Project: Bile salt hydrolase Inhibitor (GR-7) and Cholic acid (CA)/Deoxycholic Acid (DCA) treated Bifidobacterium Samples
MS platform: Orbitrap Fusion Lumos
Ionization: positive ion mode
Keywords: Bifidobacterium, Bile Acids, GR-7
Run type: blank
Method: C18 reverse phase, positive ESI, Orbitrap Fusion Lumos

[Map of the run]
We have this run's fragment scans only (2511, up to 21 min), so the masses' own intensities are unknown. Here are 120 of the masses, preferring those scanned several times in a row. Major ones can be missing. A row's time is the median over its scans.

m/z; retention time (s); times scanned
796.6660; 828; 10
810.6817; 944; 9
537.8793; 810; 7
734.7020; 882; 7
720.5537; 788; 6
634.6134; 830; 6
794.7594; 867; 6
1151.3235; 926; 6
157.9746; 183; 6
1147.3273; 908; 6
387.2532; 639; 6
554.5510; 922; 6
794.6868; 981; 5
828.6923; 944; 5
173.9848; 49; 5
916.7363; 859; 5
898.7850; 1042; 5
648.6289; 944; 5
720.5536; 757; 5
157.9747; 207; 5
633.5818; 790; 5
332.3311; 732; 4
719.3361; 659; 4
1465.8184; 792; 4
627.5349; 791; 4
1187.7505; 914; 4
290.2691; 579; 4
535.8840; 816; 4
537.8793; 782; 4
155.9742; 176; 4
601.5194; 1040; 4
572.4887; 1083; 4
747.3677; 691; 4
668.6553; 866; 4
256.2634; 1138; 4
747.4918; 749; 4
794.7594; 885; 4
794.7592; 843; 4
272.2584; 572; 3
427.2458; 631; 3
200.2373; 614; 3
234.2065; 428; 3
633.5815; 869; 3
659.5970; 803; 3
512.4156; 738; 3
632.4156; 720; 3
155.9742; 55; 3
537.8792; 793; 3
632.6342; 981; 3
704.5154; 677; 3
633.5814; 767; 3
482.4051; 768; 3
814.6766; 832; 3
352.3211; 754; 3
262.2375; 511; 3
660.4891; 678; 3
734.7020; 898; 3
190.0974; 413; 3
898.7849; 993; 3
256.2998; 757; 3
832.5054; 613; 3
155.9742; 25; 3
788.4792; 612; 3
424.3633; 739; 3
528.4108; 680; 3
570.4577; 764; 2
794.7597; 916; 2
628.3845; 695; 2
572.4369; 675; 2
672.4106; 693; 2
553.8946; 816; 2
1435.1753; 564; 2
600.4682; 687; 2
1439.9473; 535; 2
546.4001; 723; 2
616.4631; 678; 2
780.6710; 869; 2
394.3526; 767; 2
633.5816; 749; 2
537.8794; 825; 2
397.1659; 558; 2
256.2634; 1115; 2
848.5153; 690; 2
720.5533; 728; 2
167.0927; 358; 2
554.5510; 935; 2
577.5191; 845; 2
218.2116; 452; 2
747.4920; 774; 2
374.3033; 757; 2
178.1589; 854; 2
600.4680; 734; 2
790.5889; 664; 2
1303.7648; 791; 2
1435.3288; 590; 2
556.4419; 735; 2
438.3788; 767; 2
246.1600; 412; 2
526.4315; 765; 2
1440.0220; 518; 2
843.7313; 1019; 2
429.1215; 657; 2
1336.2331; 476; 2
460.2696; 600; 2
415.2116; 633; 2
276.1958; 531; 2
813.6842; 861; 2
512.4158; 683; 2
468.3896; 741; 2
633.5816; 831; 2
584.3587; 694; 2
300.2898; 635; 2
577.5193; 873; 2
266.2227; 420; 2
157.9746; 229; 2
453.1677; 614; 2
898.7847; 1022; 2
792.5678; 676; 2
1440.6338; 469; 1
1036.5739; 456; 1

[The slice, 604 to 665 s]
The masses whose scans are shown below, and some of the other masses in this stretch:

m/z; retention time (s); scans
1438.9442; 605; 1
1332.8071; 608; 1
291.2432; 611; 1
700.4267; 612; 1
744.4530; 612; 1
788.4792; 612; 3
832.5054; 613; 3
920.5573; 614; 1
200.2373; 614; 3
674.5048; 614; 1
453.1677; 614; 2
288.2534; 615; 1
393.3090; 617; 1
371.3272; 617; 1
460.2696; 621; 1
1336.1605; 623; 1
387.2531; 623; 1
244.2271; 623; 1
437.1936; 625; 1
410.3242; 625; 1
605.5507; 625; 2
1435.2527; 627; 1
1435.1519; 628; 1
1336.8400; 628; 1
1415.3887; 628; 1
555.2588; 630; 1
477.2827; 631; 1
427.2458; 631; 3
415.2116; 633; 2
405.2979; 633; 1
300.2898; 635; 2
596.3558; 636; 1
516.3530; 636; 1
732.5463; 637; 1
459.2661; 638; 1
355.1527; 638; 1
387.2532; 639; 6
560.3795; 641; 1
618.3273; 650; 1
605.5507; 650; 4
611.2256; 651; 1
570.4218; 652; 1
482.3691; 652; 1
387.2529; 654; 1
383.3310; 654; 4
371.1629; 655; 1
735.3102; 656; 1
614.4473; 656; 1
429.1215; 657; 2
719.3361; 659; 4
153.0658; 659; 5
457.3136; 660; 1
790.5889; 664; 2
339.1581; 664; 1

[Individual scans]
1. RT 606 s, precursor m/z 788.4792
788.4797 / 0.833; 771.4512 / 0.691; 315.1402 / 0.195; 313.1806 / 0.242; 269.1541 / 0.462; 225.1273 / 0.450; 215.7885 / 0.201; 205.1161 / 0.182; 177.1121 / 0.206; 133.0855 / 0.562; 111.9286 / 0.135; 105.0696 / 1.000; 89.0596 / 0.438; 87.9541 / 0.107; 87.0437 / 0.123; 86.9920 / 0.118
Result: Likely formula C40H66O14 ([M+NH4]+, ion C40H70NO14+). A better scan would help confirm this.
Assigned peaks: 87.0437 C4H7O2+; 89.0596 C4H9O2+; 105.0696 C8H9+; 133.0855 C6H13O3+; 177.1121 C8H17O4+; 225.1273 C16H17O+; 269.1541 C18H21O2+; 771.4512 C40H67O14+ loss of NH3; 788.4797 C40H70NO14+ precursor

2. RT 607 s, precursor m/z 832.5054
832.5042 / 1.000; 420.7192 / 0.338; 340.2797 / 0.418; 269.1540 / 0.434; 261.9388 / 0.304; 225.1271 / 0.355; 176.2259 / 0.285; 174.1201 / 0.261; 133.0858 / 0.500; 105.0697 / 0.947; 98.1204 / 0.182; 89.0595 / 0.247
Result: Likely formula C42H70O15 ([M+NH4]+, ion C42H74NO15+). A better scan would help confirm this.
Assigned peaks: 89.0595 C4H9O2+; 105.0697 C8H9+; 133.0858 C6H13O3+; 225.1271 C16H17O+; 269.1540 C18H21O2+; 832.5042 C42H74NO15+ precursor

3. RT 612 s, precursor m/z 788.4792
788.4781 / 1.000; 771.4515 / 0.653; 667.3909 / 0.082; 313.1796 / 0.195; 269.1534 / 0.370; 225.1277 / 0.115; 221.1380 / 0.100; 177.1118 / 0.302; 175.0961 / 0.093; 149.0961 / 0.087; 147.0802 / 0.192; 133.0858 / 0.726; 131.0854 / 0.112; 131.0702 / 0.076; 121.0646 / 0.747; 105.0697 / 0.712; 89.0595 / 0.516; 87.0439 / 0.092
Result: Likely formula C40H66O14 ([M+NH4]+, ion C40H70NO14+).
Assigned peaks: 87.0439 C4H7O2+; 89.0595 C4H9O2+; 105.0697 C8H9+; 121.0646 C8H9O+; 131.0702 C6H11O3+; 131.0854 C10H11+; 133.0858 C6H13O3+; 147.0802 C10H11O+; 149.0961 C10H13O+; 175.0961 C8H15O4+; 177.1118 C8H17O4+; 221.1380 C10H21O5+; 225.1277 C16H17O+; 269.1534 C18H21O2+; 313.1796 C20H25O3+; 667.3909 C32H59O14+; 771.4515 C40H67O14+ loss of NH3; 788.4781 C40H70NO14+ precursor

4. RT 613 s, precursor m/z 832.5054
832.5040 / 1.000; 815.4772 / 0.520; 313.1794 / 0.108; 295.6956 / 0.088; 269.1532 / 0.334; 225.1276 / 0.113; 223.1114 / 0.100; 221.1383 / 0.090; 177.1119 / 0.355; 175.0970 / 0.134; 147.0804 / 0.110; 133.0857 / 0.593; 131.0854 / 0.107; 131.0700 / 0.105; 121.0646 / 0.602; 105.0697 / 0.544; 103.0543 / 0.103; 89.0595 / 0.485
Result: Likely formula C42H70O15 ([M+NH4]+, ion C42H74NO15+).
Assigned peaks: 89.0595 C4H9O2+; 103.0543 C8H7+; 105.0697 C8H9+; 121.0646 C8H9O+; 131.0700 C6H11O3+; 131.0854 C10H11+; 133.0857 C6H13O3+; 147.0804 C10H11O+; 175.0970 C8H15O4+; 177.1119 C8H17O4+; 221.1383 C10H21O5+; 223.1114 C16H15O+; 225.1276 C16H17O+; 269.1532 C18H21O2+; 313.1794 C20H25O3+; 815.4772 C42H71O15+ loss of NH3; 832.5040 C42H74NO15+ precursor

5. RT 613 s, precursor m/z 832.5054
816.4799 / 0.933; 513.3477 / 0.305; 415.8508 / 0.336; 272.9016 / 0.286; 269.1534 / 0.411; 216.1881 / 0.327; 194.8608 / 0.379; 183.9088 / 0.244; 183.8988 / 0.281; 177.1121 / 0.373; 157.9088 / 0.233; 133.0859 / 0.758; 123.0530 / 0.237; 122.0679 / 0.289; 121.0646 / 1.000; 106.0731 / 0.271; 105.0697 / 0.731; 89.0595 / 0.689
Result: Best ion formula, uncertain: C42H74NO15+. A better scan would help confirm this.

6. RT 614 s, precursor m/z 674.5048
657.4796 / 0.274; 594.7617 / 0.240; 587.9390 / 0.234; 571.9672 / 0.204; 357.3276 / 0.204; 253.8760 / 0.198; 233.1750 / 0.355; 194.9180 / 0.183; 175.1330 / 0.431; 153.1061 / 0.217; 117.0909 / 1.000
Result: Likely PPG (11), CC(O)COC(C)COC(C)COC(C)COC(C)COC(C)COC(C)COC(C)COC(C)COC(C)COC(C)CO (C33H68O12, [M+NH4]+).
Possible structures for C33H68O12 [M+NH4]+ (probability): PPG (11), CC(O)COC(C)COC(C)COC(C)COC(C)COC(C)COC(C)COC(C)COC(C)COC(C)COC(C)CO, p=81%; none of these, p=19%
Assigned peaks: 117.0909 C6H13O2+; 175.1330 C9H19O3+; 233.1750 C12H25O4+

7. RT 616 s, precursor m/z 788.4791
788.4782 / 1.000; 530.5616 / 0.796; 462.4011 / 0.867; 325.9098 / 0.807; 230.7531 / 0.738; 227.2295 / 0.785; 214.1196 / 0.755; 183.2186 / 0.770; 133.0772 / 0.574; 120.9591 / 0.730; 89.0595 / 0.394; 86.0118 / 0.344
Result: Best ion formula, uncertain: C40H70NO14+. A better scan would help confirm this. Some main peaks are unassigned, so the spectrum may be mixed.

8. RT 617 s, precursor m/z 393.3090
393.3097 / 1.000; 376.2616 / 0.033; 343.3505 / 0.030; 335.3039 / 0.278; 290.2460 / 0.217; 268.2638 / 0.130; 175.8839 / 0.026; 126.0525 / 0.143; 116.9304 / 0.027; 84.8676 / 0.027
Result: [M+Na]+ of C21H42N2O3; probably Myristamidopropyl betaine, CCCCCCCCCCCCCC(=O)NCCC[N+](C)(C)CC(=O)[O-] or a near isomer. Likely class: Carboxylic acids and derivatives.
Assigned peaks: 126.0525 C4H9NNaO2+; 268.2638 C17H34NO+; 290.2460 C17H33NNaO+; 335.3039 C19H40N2NaO+ loss of C2H2O2; 393.3097 C21H42N2NaO3+ precursor

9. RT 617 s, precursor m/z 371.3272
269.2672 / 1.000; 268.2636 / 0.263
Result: Elutes with scan 8, and the two masses fit one molecule, C21H42N2O3, as [M+Na]+ there and [M+H]+ here. The ion is then C21H43N2O3+.

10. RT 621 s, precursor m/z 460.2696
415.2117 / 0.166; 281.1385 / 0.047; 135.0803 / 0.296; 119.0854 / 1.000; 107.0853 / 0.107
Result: Losses from the precursor: C2H7N to 415.2117. Formula candidates: C26H38NO6+ 0.83. Assuming C26H38NO6+: assigned ions: 415.2117 C24H31O6+, 281.1385 C15H21O5+, 135.0803 C9H11O+, 119.0854 C9H11+, 107.0853 C8H11+. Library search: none.

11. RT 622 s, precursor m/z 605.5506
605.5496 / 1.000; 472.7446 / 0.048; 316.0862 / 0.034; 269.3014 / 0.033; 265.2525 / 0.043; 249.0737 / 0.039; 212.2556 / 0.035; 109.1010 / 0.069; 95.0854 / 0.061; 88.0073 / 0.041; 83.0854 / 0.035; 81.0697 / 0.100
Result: Best ion formula, uncertain: C39H73O4+. Likely class: Glycerolipids.
Assigned peaks: 81.0697 C6H9+; 83.0854 C6H11+; 95.0854 C7H11+; 109.1010 C8H13+; 265.2525 C18H33O+; 605.5496 C39H73O4+ precursor

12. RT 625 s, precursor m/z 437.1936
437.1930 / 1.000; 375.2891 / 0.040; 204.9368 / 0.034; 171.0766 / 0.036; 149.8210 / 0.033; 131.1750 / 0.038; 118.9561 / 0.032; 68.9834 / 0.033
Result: The ion is C24H30NaO6+. A better scan would help confirm this.

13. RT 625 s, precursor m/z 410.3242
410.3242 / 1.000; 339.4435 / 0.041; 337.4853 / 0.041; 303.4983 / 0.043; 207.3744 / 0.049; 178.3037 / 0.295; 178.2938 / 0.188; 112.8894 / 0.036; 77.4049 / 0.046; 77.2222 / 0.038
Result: The ion is C22H45NNaO4+. This ion alone may not settle the call.

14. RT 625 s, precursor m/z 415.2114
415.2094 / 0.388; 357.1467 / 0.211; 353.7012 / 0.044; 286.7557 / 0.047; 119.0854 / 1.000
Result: Best ion formula, uncertain: C24H31O6+.
Assigned peaks: 119.0854 C9H11+; 415.2094 C24H31O6+ precursor

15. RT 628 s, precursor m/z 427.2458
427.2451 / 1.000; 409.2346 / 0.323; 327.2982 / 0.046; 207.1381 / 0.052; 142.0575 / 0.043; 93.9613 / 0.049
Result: Likely formula C24H36O5 ([M+Na]+, ion C24H36NaO5+).
Assigned peaks: 207.1381 C13H19O2+; 409.2346 C24H34NaO4+ loss of H2O; 427.2451 C24H36NaO5+ precursor

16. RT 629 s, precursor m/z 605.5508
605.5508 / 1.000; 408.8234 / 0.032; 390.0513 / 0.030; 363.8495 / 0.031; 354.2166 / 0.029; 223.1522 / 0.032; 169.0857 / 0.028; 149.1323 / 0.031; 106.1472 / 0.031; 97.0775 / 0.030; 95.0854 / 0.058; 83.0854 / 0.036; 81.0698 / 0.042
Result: Best ion formula, uncertain: C39H73O4+.

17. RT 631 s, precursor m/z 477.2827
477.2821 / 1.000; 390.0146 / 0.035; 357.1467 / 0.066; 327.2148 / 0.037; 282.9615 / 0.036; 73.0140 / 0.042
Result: Best ion formula, uncertain: C25H42NaO7+. This ion alone may not settle the call.

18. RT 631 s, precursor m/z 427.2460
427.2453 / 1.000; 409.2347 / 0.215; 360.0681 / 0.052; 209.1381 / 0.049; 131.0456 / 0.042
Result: Best ion formula, uncertain: C24H36NaO5+.
Assigned peaks: 131.0456 C7H8NaO+; 209.1381 C9H21O5+; 409.2347 C24H34NaO4+ loss of H2O; 427.2453 C24H36NaO5+ precursor

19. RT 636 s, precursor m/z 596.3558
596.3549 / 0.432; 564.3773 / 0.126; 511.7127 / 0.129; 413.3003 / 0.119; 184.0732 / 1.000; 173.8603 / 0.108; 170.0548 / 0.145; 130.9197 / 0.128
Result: A weak lead: PC 20:1;O2, C28H54NO10P, [M+H]+.
Assigned peaks: 184.0732 C5H15NO4P+; 596.3549 C28H55NO10P+ precursor

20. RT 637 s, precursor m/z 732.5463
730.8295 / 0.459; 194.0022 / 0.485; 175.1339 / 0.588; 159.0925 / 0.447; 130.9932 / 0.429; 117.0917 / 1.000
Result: Best ion formula, uncertain: C36H78NO13+. A better scan would help confirm this. Some main peaks are unassigned, so the spectrum may be mixed.

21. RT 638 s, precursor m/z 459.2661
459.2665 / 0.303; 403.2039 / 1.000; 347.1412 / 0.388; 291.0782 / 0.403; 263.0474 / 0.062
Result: Best ion formula, uncertain: C27H40O4P+.
Assigned peaks: 263.0474 C13H12O4P+; 291.0782 C15H16O4P+; 347.1412 C19H24O4P+; 403.2039 C23H32O4P+ loss of C4H8; 459.2665 C27H40O4P+ precursor

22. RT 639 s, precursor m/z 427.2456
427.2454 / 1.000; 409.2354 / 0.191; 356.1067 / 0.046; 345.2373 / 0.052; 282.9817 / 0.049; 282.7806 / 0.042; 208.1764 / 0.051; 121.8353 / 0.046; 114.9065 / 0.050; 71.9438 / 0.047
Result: The ion is C24H36NaO5+. This ion alone may not settle the call.

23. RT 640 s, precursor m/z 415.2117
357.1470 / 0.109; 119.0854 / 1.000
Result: Best ion formula, uncertain: C24H31O6+.
Assigned peaks: 119.0854 C9H11+

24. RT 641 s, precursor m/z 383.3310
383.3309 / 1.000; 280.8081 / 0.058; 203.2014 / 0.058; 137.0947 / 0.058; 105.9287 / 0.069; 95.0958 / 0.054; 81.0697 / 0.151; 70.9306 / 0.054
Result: Best ion formula, uncertain: C27H43O+. A better scan would help confirm this.

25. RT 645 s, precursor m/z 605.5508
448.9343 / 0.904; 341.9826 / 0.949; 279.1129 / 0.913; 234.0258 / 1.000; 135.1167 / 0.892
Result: Best ion formula, uncertain: C39H73O4+. Some main peaks are unassigned, so the spectrum may be mixed.

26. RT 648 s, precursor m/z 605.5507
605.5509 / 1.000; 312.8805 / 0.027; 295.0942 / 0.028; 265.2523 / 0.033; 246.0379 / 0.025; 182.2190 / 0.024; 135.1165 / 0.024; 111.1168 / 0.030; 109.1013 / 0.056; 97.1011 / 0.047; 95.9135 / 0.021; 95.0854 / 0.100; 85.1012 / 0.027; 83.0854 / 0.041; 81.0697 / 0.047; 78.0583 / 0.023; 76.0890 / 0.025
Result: Best ion formula, uncertain: C39H73O4+.
Assigned peaks: 81.0697 C6H9+; 83.0854 C6H11+; 85.1012 C6H13+; 95.0854 C7H11+; 97.1011 C7H13+; 109.1013 C8H13+; 111.1168 C8H15+; 135.1165 C10H15+; 265.2523 C18H33O+; 605.5509 C39H73O4+ precursor

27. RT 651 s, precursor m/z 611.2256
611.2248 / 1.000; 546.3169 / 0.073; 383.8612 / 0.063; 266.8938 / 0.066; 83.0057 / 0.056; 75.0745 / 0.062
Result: Best ion formula, uncertain: C31H40KO10+. This ion alone may not settle the call.

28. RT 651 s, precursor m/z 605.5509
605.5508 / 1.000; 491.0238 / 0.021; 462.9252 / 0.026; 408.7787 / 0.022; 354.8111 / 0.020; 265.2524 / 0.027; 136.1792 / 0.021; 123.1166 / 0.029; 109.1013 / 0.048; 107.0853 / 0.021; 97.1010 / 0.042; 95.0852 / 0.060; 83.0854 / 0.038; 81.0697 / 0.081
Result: Best ion formula, uncertain: C39H73O4+.
Assigned peaks: 81.0697 C6H9+; 83.0854 C6H11+; 95.0852 C7H11+; 97.1010 C7H13+; 107.0853 C8H11+; 109.1013 C8H13+; 123.1166 C9H15+; 265.2524 C18H33O+; 605.5508 C39H73O4+ precursor

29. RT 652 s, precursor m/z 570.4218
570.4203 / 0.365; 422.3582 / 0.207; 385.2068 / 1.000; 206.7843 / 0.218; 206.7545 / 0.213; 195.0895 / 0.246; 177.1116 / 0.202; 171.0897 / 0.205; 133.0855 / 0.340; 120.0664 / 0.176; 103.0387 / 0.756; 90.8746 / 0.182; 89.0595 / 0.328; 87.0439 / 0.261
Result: Best ion formula, uncertain: C28H60NO10+. The call may need more than this one scan.
Assigned peaks: 87.0439 C4H7O2+; 89.0595 C4H9O2+; 103.0387 C4H7O3+; 133.0855 C6H13O3+; 177.1116 C8H17O4+; 195.0895 C10H13NO3+•; 385.2068 C16H33O10+; 570.4203 C28H60NO10+ precursor

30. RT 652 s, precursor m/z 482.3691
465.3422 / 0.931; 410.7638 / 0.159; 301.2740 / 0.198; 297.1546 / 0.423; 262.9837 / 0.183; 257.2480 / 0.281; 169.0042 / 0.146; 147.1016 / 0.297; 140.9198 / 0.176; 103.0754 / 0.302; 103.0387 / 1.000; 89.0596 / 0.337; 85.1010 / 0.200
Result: [M+NH4]+ of C24H48O8; a weak lead is 3,6,9,12,15,18-Hexaoxatriacontanoic acid, CCCCCCCCCCCCOCCOCCOCCOCCOCCOCC(=O)O or something close to it. Likely class: Carboxylic acids and derivatives.
Assigned peaks: 85.1010 C6H13+; 89.0596 C4H9O2+; 103.0387 C4H7O3+; 103.0754 C5H11O2+; 147.1016 C7H15O3+; 257.2480 C16H33O2+; 297.1546 C12H25O8+; 301.2740 C18H37O3+; 465.3422 C24H49O8+ loss of NH3

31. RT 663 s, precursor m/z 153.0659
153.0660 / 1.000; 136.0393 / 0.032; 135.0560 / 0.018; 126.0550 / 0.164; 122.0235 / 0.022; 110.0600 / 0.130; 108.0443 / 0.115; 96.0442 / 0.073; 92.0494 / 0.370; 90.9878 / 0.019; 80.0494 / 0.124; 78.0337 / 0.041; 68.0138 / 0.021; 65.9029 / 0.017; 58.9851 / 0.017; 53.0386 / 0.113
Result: Likely N1-Methyl-4-pyridone-3-carboxamide, Cn1ccc(=O)c(C(N)=O)c1 (C7H8N2O2, [M+H]+). Likely class: Pyridines and derivatives.
Possible structures for C7H8N2O2 [M+H]+ (probability): N1-Methyl-4-pyridone-3-carboxamide, Cn1ccc(=O)c(C(N)=O)c1, p=76%; N1-Methyl-2-pyridone-5-carboxamide, Cn1cc(C(N)=O)ccc1=O, p=19%; none of these, p=5%
Assigned peaks: 53.0386 C4H5+; 68.0138 C3H2NO+ loss of C4H7NO; 78.0337 C5H4N+ loss of C2H5NO2; 80.0494 C5H6N+ loss of C2H3NO2; 92.0494 C6H6N+ loss of CH3NO2; 96.0442 C5H6NO+ loss of C2H3NO; 108.0443 C6H6NO+ loss of CH3NO; 110.0600 C6H8NO+ loss of HNCO; 122.0235 C6H4NO2+ loss of CH5N; 126.0550 C6H8NO2+ loss of HCN; 135.0560 C7H7N2O+ loss of H2O; 136.0393 C7H6NO2+ loss of NH3; 153.0660 C7H9N2O2+ precursor

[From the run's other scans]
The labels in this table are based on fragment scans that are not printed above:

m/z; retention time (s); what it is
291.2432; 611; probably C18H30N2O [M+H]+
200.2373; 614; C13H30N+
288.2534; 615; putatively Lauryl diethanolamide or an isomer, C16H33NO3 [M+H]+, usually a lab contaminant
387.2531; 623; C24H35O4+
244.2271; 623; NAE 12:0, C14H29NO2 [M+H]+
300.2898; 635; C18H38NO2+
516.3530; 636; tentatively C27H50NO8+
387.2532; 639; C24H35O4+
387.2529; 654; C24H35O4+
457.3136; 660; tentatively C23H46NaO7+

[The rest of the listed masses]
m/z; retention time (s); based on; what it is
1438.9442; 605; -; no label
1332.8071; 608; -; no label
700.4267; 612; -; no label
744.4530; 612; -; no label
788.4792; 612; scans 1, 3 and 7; probably C40H66O14 [M+NH4]+
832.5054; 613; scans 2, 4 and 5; probably C42H70O15 [M+NH4]+
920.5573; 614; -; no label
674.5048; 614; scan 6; likely PPG (11), C33H68O12 [M+NH4]+, usually a lab contaminant
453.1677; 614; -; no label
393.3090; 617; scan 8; likely Myristamidopropyl betaine or an isomer, C21H42N2O3 [M+Na]+, usually a lab contaminant
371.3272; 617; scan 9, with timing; probably [M+H]+ of the molecule that gives 393.3090 (likely Myristamidopropyl betaine or an isomer), usually a lab contaminant
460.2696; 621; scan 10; no label
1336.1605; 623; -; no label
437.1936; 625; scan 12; probably C24H30NaO6+
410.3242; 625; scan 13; probably C22H45NNaO4+
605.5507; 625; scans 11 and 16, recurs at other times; tentatively C39H73O4+ (perhaps background, or a peak's tail)
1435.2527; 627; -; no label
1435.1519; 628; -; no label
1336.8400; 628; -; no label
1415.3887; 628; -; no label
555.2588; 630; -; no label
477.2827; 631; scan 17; tentatively C25H42NaO7+
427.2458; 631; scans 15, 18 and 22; probably C24H36O5 [M+Na]+
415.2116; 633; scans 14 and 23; tentatively C24H31O6+
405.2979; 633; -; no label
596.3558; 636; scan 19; tentatively PC 20:1;O2, C28H54NO10P [M+H]+
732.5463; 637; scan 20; tentatively C36H78NO13+ (the spectrum may be mixed)
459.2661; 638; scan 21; tentatively C27H40O4P+
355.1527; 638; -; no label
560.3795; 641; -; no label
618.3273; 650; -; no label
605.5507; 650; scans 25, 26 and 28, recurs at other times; tentatively C39H73O4+ (the spectrum may be mixed) (perhaps background, or a peak's tail)
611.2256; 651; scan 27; tentatively C31H40KO10+
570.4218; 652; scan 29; tentatively C28H60NO10+
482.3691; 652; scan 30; tentatively 3,6,9,12,15,18-Hexaoxatriacontanoic acid or an isomer, C24H48O8 [M+NH4]+, usually a lab contaminant
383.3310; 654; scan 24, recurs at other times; tentatively C27H43O+ (perhaps background, or a peak's tail)
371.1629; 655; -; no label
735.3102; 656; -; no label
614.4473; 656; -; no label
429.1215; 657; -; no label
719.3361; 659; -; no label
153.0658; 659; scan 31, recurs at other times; likely N1-Methyl-4-pyridone-3-carboxamide, C7H8N2O2 [M+H]+ (perhaps background, or a peak's tail)
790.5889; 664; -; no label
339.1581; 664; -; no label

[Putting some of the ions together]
- At 617 s, 2 masses probably come from one molecule, likely Myristamidopropyl betaine or an isomer (C21H42N2O3), usually a lab contaminant: 393.3090 [M+Na]+ and 371.3272 [M+H]+.